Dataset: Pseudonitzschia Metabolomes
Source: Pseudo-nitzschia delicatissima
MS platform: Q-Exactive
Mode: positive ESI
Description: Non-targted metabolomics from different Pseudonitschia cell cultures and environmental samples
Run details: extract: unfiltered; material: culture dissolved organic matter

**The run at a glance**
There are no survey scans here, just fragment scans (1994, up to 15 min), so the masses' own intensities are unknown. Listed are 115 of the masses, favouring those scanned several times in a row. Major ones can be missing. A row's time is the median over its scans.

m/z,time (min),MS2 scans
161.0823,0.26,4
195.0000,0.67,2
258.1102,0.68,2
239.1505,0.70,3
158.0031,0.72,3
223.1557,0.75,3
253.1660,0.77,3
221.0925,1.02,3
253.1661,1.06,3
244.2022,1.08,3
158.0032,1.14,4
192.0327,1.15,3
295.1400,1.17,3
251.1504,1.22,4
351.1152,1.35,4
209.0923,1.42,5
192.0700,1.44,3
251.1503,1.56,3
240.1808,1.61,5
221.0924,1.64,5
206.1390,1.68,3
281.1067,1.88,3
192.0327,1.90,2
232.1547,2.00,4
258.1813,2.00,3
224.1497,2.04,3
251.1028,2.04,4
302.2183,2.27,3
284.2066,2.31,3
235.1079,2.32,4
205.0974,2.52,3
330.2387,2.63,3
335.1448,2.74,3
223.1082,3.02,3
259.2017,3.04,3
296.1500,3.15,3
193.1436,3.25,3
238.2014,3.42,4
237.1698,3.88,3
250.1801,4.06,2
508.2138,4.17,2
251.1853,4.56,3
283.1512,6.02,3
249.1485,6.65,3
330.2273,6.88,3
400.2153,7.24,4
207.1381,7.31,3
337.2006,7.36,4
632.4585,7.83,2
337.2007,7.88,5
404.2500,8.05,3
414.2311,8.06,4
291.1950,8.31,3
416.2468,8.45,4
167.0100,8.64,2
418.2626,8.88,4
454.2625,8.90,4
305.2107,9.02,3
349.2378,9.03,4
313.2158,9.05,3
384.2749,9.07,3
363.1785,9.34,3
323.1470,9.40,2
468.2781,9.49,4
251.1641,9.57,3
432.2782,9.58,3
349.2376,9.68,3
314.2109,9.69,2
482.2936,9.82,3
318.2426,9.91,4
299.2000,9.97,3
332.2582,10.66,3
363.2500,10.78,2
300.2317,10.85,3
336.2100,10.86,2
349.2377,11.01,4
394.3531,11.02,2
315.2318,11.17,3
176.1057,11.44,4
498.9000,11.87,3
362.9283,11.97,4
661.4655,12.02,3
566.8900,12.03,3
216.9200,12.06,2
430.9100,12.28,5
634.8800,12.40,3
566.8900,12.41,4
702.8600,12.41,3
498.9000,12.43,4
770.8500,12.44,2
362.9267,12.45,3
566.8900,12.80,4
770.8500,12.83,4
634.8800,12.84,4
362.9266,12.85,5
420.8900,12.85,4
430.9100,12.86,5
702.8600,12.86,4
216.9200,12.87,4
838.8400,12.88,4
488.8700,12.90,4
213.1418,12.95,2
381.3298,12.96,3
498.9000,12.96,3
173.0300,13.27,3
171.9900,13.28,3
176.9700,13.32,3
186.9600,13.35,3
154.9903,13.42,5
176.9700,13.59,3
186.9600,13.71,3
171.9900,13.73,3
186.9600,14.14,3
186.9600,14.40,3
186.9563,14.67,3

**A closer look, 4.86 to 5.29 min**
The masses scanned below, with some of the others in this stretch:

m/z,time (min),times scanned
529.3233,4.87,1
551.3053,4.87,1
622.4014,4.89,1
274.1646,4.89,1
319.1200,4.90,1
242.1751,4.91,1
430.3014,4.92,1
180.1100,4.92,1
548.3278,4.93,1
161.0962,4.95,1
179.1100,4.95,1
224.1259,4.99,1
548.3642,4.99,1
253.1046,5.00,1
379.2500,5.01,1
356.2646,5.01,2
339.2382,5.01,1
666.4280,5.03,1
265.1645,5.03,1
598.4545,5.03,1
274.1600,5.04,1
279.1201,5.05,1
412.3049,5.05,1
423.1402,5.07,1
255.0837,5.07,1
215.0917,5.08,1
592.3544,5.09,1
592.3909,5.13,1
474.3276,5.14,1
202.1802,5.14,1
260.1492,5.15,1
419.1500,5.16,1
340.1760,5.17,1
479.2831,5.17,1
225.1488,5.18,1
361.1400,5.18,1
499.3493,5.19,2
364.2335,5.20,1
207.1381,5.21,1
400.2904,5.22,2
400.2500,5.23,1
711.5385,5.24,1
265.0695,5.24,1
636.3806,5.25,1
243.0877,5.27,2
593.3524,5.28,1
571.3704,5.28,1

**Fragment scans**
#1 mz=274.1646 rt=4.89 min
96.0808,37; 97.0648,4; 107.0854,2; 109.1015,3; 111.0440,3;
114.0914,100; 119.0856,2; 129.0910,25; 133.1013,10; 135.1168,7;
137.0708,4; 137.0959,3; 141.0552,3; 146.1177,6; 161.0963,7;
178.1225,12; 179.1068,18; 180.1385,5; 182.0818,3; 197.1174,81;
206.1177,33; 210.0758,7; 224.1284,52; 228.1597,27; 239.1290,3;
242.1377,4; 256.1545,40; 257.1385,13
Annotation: [M+H]+ of C13H23NO5; best candidate, uncertain: 6-[(6-methoxy-6-oxohexyl)amino]-6-oxohexanoic acid, COC(=O)CCCCCNC(=O)CCCCC(=O)O. (p = 0.64).
Peak assignments:
257.1385 C13H21O5+ (loss of NH3)
256.1545 C13H22NO4+ (loss of H2O)
228.1597 C12H22NO3+ (loss of CH2O2)
224.1284 C12H18NO3+
206.1177 C12H16NO2+
197.1174 C11H17O3+ (loss of C2H7NO2)
180.1385 C11H18NO+ (loss of C2H6O4)
179.1068 C11H15O2+
178.1225 C11H16NO+
161.0963 C11H13O+
146.1177 C7H16NO2+ (loss of C6H8O3)
135.1168 C10H15+ (loss of C3H9NO5)
133.1013 C10H13+
129.0910 C7H13O2+ (loss of C6H11NO3)
114.0914 C6H12NO+ (loss of C7H12O4)
97.0648 C6H9O+ (loss of C7H15NO4)
96.0808 C6H10N+ (loss of C7H14O5)
Ranked candidates for C13H23NO5 [M+H]+:
6-[(6-methoxy-6-oxohexyl)amino]-6-oxohexanoic acid, COC(=O)CCCCCNC(=O)CCCCC(=O)O, p=0.64
not listed, p=0.36

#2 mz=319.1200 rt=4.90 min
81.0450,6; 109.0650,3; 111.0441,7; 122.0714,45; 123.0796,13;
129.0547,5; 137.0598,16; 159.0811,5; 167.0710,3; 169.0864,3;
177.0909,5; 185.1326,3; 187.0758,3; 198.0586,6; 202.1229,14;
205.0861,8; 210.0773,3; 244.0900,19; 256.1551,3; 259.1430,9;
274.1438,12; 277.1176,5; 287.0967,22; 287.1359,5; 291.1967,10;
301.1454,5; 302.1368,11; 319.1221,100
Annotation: By mass alone: 167.0710 C9H11O3+, 129.0547 C6H9O3+, 122.0714 C6H8N3+, 111.0441 C6H7O2+, 109.0650 C7H9O+, 81.0450 C4H5N2+. No confident formula. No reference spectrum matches.

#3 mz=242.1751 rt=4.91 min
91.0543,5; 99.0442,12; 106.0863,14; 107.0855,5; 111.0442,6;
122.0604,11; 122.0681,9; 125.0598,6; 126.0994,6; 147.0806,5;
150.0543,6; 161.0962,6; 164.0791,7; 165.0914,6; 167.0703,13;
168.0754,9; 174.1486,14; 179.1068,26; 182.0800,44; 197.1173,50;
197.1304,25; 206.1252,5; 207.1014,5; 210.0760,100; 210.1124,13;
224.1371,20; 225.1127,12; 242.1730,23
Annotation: Best ion formula, uncertain: C13H24NO3+. The call may need more than this one scan. Some main peaks are unassigned, so the spectrum may be mixed.

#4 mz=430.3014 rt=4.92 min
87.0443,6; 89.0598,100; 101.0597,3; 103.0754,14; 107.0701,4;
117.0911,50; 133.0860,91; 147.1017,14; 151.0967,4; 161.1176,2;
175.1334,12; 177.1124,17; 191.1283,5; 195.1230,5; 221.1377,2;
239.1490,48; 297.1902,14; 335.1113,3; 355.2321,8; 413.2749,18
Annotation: Ion C19H44NO9+, likely [M+NH4]+ of C19H40O9; structure open. (p = 0.76).
Peak assignments:
413.2749 C19H41O9+ (loss of NH3)
355.2321 C16H35O8+ (loss of C3H9NO)
297.1902 C13H29O7+ (loss of C6H15NO2)
239.1490 C10H23O6+ (loss of C9H21NO3)
195.1230 C8H19O5+
191.1283 C9H19O4+
177.1124 C8H17O4+
175.1334 C9H19O3+
147.1017 C7H15O3+
133.0860 C6H13O3+
117.0911 C6H13O2+
103.0754 C5H11O2+
89.0598 C4H9O2+
87.0443 C4H7O2+

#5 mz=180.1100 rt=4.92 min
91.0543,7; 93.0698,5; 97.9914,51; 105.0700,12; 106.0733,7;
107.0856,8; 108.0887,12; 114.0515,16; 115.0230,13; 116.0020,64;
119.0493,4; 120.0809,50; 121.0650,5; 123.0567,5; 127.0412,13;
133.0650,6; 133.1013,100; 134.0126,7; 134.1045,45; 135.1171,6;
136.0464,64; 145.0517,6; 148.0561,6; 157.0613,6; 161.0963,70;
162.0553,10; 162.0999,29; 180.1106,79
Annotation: No confident formula. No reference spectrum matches.

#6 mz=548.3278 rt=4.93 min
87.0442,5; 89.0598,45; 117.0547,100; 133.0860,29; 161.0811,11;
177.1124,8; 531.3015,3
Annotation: Likely COC(=O)COCCOCCOCCOCCOCCOCCOCCOCCOCCOCCO (C23H46O13, [M+NH4]+). (p = 0.73).
Peak assignments:
177.1124 C8H17O4+ (*CCOCCOCCOCCO)
161.0811 C7H13O4+
133.0860 C6H13O3+ (*CCOCCOCCO)
117.0547 C5H9O3+
89.0598 C4H9O2+ (*CCOCCO)
87.0442 C4H7O2+
Ranked candidates for C23H46O13 [M+NH4]+:
COC(=O)COCCOCCOCCOCCOCCOCCOCCOCCOCCOCCO, p=0.73
O=C(O)CCOCCOCCOCCOCCOCCOCCOCCOCCOCCOCCO, p=0.04
not listed, p=0.23

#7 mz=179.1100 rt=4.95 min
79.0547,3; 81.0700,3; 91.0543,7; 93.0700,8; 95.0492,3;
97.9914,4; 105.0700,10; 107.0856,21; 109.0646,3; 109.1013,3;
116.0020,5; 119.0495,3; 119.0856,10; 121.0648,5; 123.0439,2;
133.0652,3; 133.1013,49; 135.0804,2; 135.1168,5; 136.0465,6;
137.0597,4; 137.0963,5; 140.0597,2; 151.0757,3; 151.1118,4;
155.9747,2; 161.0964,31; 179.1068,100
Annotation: No confident formula. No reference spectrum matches.

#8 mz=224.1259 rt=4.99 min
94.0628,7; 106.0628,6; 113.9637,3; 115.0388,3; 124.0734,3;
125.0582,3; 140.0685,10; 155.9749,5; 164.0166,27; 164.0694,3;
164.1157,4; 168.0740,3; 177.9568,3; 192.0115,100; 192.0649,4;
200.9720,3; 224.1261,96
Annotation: Reads as inorganic or metal-containing ion. This scan alone may not settle the call. (p = 0.78)

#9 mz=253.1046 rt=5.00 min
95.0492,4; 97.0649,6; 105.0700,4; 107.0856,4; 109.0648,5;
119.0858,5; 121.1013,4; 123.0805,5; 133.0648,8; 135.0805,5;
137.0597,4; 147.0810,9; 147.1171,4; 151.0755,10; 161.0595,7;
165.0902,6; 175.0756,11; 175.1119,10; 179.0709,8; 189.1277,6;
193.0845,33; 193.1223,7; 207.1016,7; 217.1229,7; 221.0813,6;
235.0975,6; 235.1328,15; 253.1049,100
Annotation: Ion C11H18NaO5+, likely [M+Na]+ of C11H18O5; structure open. (p = 0.81).
Peak assignments:
253.1049 precursor
193.0845 C9H14NaO3+ (loss of C2H4O2)
179.0709 C10H11O3+
175.0756 C11H11O2+
165.0902 C10H13O2+
161.0595 C10H9O2+
151.0755 C9H11O2+
147.0810 C10H11O+
137.0597 C8H9O2+
135.0805 C9H11O+
133.0648 C9H9O+
123.0805 C8H11O+ (loss of C3H7NaO4)
121.1013 C9H13+ (loss of C2H5NaO5)
119.0858 C9H11+
109.0648 C7H9O+ (loss of C4H9NaO4)
107.0856 C8H11+ (loss of C3H7NaO5)
105.0700 C8H9+
97.0649 C6H9O+ (loss of C5H9NaO4)
95.0492 C6H7O+ (loss of C5H11NaO4)

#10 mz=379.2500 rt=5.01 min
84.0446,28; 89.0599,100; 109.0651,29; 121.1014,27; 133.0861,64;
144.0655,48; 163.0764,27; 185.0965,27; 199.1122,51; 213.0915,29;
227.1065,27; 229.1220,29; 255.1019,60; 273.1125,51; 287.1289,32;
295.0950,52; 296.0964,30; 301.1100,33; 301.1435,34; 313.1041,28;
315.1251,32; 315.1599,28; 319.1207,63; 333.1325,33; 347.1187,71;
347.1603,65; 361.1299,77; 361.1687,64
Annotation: By mass alone: 144.0655 C6H10NO3+, 133.0861 C6H13O3+, 121.1014 C9H13+, 109.0651 C7H9O+, 89.0599 C4H9O2+, 84.0446 C4H6NO+. Often a marker: 133.0861 (polyethylene glycol unit), 89.0599 (polyethylene glycol unit), 84.0446 (glutamate or glutamine fragment); isomers are possible. No confident formula. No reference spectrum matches.

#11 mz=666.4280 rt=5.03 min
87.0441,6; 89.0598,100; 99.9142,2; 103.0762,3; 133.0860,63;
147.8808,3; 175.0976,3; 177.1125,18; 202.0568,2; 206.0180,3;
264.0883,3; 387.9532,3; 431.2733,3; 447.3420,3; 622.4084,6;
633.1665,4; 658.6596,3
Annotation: Ion C29H64NO15+, likely [M+NH4]+ of C29H60O15; structure open. (p = 0.82).
Peak assignments:
177.1125 C8H17O4+
133.0860 C6H13O3+
89.0598 C4H9O2+
87.0441 C4H7O2+
Ranked candidates for C29H60O15 [M+NH4]+:
COCCOCCOCCOCCOCCOCCOCCOCCOCCOCCOCCOCCOCCOCCO, p=0.16
OCCOCCOCCOCCOCCOCCOCCCOCCOCCOCCOCCOCCOCCOCCO (in silico), p=0.06
not listed, p=0.78

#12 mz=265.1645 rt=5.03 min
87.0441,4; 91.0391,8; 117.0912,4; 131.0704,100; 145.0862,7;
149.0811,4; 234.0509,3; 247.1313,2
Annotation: Ion C12H25O6+, likely [M+H]+ of C12H24O6; structure open. (p = 0.95).
Peak assignments:
149.0811 C6H13O4+ (loss of C6H12O2)
145.0862 C7H13O3+ (loss of C5H12O3)
131.0704 C6H11O3+ (loss of C6H14O3)
117.0912 C6H13O2+ (loss of C6H12O4)
91.0391 C3H7O3+ (loss of C9H18O3)
87.0441 C4H7O2+ (loss of C8H18O4)

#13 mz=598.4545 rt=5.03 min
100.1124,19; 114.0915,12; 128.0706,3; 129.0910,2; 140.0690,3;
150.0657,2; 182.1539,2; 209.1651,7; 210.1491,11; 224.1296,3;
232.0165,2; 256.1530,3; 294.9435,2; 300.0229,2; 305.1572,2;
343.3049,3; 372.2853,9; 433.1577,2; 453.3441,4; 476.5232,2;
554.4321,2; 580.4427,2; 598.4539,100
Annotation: Ion C31H60N5O6+, likely [M+H]+ of C31H59N5O6; structure open. (p = 0.92).
Peak assignments:
598.4539 precursor
580.4427 C31H58N5O5+ (loss of H2O)
453.3441 C24H45N4O4+ (loss of C7H15NO2)
372.2853 C19H38N3O4+
256.1530 C11H20N4O3+•
210.1491 C12H20NO2+
209.1651 C12H21N2O+
182.1539 C11H20NO+
150.0657 C7H8N3O+
140.0690 C5H8N4O+•
129.0910 C7H13O2+
128.0706 C6H10NO2+
114.0915 C6H12NO+
100.1124 C6H14N+

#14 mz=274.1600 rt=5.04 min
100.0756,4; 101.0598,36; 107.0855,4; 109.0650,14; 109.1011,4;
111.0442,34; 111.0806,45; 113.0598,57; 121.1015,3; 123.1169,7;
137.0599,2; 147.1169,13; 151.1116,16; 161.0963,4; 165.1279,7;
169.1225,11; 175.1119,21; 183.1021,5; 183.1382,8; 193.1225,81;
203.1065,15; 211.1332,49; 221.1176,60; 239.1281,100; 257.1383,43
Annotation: By mass alone: 169.1225 C10H17O2+, 165.1279 C11H17O+, 123.1169 C9H15+, 113.0598 C6H9O2+, 111.0806 C7H11O+, 111.0442 C6H7O2+, 109.0650 C7H9O+, 101.0598 C5H9O2+. No confident formula. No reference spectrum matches.

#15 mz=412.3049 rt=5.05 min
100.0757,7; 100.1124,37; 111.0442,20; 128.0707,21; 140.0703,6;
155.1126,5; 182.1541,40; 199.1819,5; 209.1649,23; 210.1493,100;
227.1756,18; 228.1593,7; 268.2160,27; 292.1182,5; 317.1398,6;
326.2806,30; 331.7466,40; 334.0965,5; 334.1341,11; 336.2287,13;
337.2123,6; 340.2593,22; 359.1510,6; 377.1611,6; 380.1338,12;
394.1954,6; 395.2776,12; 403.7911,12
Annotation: Mass differences fit NH3 to 395.2776. By mass alone: 128.0707 C6H10NO2+, 111.0442 C6H7O2+, 100.1124 C6H14N+, 100.0757 C5H10NO+. No confident formula. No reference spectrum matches.

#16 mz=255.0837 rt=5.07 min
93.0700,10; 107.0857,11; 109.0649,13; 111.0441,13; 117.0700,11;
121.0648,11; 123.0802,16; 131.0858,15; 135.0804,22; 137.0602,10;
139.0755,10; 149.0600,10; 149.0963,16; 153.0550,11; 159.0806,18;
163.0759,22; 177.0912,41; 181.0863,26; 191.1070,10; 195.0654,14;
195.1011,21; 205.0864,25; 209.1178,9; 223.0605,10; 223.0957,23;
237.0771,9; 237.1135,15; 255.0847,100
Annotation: Best ion formula, uncertain: C10H16NaO6+. (p = 0.56).
Peak assignments:
255.0847 precursor
195.0654 C10H11O4+
181.0863 C10H13O3+
163.0759 C10H11O2+
153.0550 C8H9O3+
149.0600 C9H9O2+
139.0755 C8H11O2+ (loss of C2H5NaO4)
137.0602 C8H9O2+
135.0804 C9H11O+
123.0802 C8H11O+ (loss of C2H5NaO5)
121.0648 C8H9O+
117.0700 C9H9+
111.0441 C6H7O2+ (loss of C4H9NaO4)
109.0649 C7H9O+ (loss of C3H7NaO5)
107.0857 C8H11+ (loss of C2H5NaO6)
93.0700 C7H9+ (loss of C3H7NaO6)

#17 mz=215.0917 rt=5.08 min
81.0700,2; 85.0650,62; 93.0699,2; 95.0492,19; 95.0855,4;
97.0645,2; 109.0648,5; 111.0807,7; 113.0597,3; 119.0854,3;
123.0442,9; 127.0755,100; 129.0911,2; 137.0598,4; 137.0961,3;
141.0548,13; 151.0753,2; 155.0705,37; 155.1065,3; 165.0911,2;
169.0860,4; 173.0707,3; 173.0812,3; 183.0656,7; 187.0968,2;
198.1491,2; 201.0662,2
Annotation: Composition C10H15O5+; not identified further. (p = 1.00).
Peak assignments:
183.0656 C9H11O4+ (loss of CH4O)
169.0860 C9H13O3+ (loss of CH2O2)
155.0705 C8H11O3+ (loss of C2H4O2)
141.0548 C7H9O3+ (loss of C3H6O2)
127.0755 C7H11O2+ (loss of C3H4O3)
123.0442 C7H7O2+ (loss of C3H8O3)
111.0807 C7H11O+ (loss of C3H4O4)
109.0648 C7H9O+ (loss of C3H6O4)
95.0855 C7H11+ (loss of C3H4O5)
95.0492 C6H7O+ (loss of C4H8O4)
85.0650 C5H9O+ (loss of C5H6O4)

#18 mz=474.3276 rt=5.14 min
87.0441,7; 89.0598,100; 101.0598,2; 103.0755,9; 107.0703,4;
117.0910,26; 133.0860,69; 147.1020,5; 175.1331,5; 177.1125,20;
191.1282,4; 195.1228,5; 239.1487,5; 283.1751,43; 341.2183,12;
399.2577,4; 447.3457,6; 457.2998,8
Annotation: Ion C21H48NO10+, likely [M+NH4]+ of C21H44O10; structure open. (p = 0.99).
Peak assignments:
457.2998 C21H45O10+ (loss of NH3)
399.2577 C18H39O9+ (loss of C3H9NO)
341.2183 C15H33O8+ (loss of C6H15NO2)
283.1751 C12H27O7+ (loss of C9H21NO3)
239.1487 C10H23O6+
195.1228 C8H19O5+
177.1125 C8H17O4+
175.1331 C9H19O3+
147.1020 C7H15O3+
133.0860 C6H13O3+
117.0910 C6H13O2+
103.0755 C5H11O2+
89.0598 C4H9O2+
87.0441 C4H7O2+
Ranked candidates for C21H44O10 [M+NH4]+:
CC(CO)OCC(C)OCC(C)OCCOCCOCCOCCOCCOCCO (in silico), p=0.15
CC(O)COC(C)COC(C)COCCOCCOCCOCCOCCOCCO (in silico), p=0.04
not listed, p=0.81

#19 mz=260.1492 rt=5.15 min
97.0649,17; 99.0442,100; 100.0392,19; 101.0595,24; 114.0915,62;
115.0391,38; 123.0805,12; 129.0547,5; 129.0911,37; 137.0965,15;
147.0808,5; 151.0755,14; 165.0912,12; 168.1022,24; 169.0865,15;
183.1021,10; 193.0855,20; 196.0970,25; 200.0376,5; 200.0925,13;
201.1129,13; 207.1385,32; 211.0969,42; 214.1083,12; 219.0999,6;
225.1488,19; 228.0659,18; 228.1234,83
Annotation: Ion C12H22NO5+, likely [M+H]+ of C12H21NO5; structure open. (p = 0.94).
Peak assignments:
228.1234 C11H18NO4+ (loss of CH4O)
214.1083 C10H16NO4+ (loss of C2H6O)
211.0969 C11H15O4+
201.1129 C10H17O4+ (loss of C2H5NO)
200.0925 C9H14NO4+ (loss of C3H8O)
196.0970 C10H14NO3+
193.0855 C11H13O3+
183.1021 C10H15O3+ (loss of C2H7NO2)
169.0865 C9H13O3+ (loss of C3H9NO2)
168.1022 C9H14NO2+ (loss of C3H8O3)
165.0912 C10H13O2+
151.0755 C9H11O2+
147.0808 C10H11O+
137.0965 C9H13O+ (loss of C3H9NO4)
129.0911 C7H13O2+ (loss of C5H9NO3)
129.0547 C6H9O3+ (loss of C6H13NO2)
123.0805 C8H11O+ (loss of C4H11NO4)
115.0391 C5H7O3+ (loss of C7H15NO2)
114.0915 C6H12NO+ (loss of C6H10O4)
101.0595 C5H9O2+ (loss of C7H13NO3)
100.0392 C4H6NO2+ (loss of C8H16O3)
99.0442 C5H7O2+ (loss of C7H15NO3)
97.0649 C6H9O+ (loss of C6H13NO4)

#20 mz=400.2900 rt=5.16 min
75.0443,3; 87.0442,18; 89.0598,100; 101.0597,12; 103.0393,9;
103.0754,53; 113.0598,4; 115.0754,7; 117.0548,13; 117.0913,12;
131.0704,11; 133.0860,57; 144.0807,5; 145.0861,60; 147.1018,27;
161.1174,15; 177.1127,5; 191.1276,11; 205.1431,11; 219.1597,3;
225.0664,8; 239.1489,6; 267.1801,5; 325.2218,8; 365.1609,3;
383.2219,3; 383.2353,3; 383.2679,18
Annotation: Ion C18H42NO8+, likely [M+NH4]+ of C18H38O8; structure open. (p = 0.82).
Peak assignments:
325.2218 C15H33O7+ (loss of C3H9NO)
267.1801 C12H27O6+ (loss of C6H15NO2)
239.1489 C10H23O6+ (loss of C8H19NO2)
205.1431 C10H21O4+
191.1276 C9H19O4+
177.1127 C8H17O4+
161.1174 C8H17O3+
147.1018 C7H15O3+
145.0861 C7H13O3+
133.0860 C6H13O3+
131.0704 C6H11O3+
117.0913 C6H13O2+
117.0548 C5H9O3+
115.0754 C6H11O2+
113.0598 C6H9O2+
103.0754 C5H11O2+
103.0393 C4H7O3+
101.0597 C5H9O2+
89.0598 C4H9O2+
87.0442 C4H7O2+

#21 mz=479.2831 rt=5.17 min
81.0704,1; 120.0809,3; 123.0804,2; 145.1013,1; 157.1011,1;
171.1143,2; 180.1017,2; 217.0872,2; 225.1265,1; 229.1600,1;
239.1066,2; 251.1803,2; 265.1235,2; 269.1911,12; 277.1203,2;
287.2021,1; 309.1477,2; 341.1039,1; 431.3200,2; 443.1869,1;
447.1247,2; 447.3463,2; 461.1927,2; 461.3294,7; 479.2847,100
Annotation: Appears at about the same time as scan 18, and together they fit one molecule, C21H44O10, as [M+NH4]+ there and [M+Na]+ here. Without that clue: By mass alone: 157.1011 C12H13+, 145.1013 C11H13+, 123.0804 C8H11O+, 120.0809 C8H10N+, 81.0704 C6H9+. Often a marker: 120.0809 (phenylalanine immonium); isomers are possible. No confident formula. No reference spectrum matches.

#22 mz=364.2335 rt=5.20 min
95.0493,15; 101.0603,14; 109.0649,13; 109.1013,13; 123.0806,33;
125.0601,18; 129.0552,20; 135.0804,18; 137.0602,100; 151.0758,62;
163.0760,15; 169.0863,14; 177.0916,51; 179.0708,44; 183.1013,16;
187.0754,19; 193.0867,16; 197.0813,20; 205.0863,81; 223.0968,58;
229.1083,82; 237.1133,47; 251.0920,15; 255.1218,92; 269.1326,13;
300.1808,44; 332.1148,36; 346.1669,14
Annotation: By mass alone: 151.0758 C9H11O2+, 137.0602 C8H9O2+, 135.0804 C9H11O+, 129.0552 C6H9O3+, 125.0601 C7H9O2+, 123.0806 C8H11O+, 109.1013 C8H13+, 109.0649 C7H9O+, 101.0603 C5H9O2+, 95.0493 C6H7O+. No confident formula. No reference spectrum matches.

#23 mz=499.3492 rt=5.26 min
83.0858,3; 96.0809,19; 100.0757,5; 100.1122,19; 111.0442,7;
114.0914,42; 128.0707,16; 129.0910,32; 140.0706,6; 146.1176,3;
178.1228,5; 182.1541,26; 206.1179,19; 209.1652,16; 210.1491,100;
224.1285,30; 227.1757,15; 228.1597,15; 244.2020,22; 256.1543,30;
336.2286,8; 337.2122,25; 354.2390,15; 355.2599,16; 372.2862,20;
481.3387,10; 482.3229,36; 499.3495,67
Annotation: Ion C25H47N4O6+, likely [M+H]+ of C25H46N4O6; structure open. (p = 1.00).
Peak assignments:
499.3495 precursor
482.3229 C25H44N3O6+ (loss of NH3)
481.3387 C25H45N4O5+ (loss of H2O)
372.2862 C19H38N3O4+ (loss of C6H9NO2)
355.2599 C19H35N2O4+ (loss of C6H12N2O2)
354.2390 C18H32N3O4+ (loss of C7H15NO2)
337.2122 C18H29N2O4+ (loss of C7H18N2O2)
336.2286 C18H30N3O3+ (loss of C7H17NO3)
256.1543 C13H22NO4+
244.2020 C12H26N3O2+
228.1597 C12H22NO3+
227.1757 C12H23N2O2+
224.1285 C12H18NO3+
210.1491 C12H20NO2+
209.1652 C12H21N2O+
206.1179 C12H16NO2+
182.1541 C11H20NO+
178.1228 C11H16NO+
140.0706 C7H10NO2+
129.0910 C7H13O2+
128.0707 C6H10NO2+
114.0914 C6H12NO+
111.0442 C6H7O2+
100.1122 C6H14N+
100.0757 C5H10NO+
96.0809 C6H10N+

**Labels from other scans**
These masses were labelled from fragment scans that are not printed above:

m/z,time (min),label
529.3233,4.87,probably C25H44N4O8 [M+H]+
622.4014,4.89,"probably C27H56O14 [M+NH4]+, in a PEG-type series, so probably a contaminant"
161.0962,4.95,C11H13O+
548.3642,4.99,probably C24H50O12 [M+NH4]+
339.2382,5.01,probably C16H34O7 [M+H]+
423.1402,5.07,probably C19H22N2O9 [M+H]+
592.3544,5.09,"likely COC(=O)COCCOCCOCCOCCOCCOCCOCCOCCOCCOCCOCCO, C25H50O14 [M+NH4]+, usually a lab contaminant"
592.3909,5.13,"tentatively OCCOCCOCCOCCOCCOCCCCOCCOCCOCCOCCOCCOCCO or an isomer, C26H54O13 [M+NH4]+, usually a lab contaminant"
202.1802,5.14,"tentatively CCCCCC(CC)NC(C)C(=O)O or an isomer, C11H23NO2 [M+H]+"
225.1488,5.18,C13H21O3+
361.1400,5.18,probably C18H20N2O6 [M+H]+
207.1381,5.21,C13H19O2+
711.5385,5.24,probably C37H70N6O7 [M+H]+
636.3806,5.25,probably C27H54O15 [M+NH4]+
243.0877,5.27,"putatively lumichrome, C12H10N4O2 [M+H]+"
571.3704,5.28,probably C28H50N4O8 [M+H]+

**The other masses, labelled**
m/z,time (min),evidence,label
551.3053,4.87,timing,probably [M+Na]+ of the molecule that gives 529.3233 (C25H44N4O8)
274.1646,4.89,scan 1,"tentatively 6-[(6-methoxy-6-oxohexyl)amino]-6-oxohexanoic acid, C13H23NO5 [M+H]+, usually a lab contaminant"
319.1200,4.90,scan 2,unlabelled
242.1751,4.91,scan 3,tentatively C13H24NO3+ (the spectrum may be mixed)
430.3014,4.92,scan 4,"probably C19H40O9 [M+NH4]+, in a PEG-type series, so probably a contaminant"
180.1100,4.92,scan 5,unlabelled
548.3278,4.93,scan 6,"likely COC(=O)COCCOCCOCCOCCOCCOCCOCCOCCOCCOCCO, C23H46O13 [M+NH4]+, usually a lab contaminant"
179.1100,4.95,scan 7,unlabelled
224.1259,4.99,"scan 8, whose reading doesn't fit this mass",unlabelled
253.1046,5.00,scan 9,probably C11H18O5 [M+Na]+
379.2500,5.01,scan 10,unlabelled
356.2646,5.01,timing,probably [M+NH4]+ of the molecule that gives 339.2382 (C16H34O7)
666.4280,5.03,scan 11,"probably C29H60O15 [M+NH4]+, in a PEG-type series, so probably a contaminant"
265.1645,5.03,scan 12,probably C12H24O6 [M+H]+
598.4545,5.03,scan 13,probably C31H59N5O6 [M+H]+
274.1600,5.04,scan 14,unlabelled
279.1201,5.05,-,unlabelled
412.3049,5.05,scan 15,unlabelled
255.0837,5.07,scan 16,tentatively C10H16NaO6+
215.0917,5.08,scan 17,C10H15O5+
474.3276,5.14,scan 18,"probably C21H44O10 [M+NH4]+, in a PEG-type series, so probably a contaminant"
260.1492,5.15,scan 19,probably C12H21NO5 [M+H]+
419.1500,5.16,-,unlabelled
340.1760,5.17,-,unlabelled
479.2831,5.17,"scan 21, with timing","probably [M+Na]+ of the molecule that gives 474.3276 (C21H44O10), in a PEG-type series, so probably a contaminant"
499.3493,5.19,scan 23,probably C25H46N4O6 [M+H]+
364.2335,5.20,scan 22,unlabelled
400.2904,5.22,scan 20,"probably C18H38O8 [M+NH4]+, in a PEG-type series, so probably a contaminant"
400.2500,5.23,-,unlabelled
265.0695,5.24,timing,probably [M+Na]+ of the molecule that gives 243.0877 (putatively lumichrome)
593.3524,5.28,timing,probably [M+Na]+ of the molecule that gives 571.3704 (C28H50N4O8)

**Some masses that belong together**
- At 4.87 min, 2 masses probably come from one molecule, C25H44N4O8: 529.3233 [M+H]+ and 551.3053 [M+Na]+.
- At 5.01 min, 2 masses probably come from one molecule, C16H34O7: 339.2382 [M+H]+ and 356.2646 [M+NH4]+.
- At 5.14 min, 2 masses probably come from one molecule, C21H44O10, in a PEG-type series, so probably a contaminant: 474.3276 [M+NH4]+ and 479.2831 [M+Na]+.
- At 5.27 min, 2 masses probably come from one molecule, putatively lumichrome (C12H10N4O2): 243.0877 [M+H]+ and 265.0695 [M+Na]+.
- At 5.28 min, 2 masses probably come from one molecule, C28H50N4O8: 571.3704 [M+H]+ and 593.3524 [M+Na]+.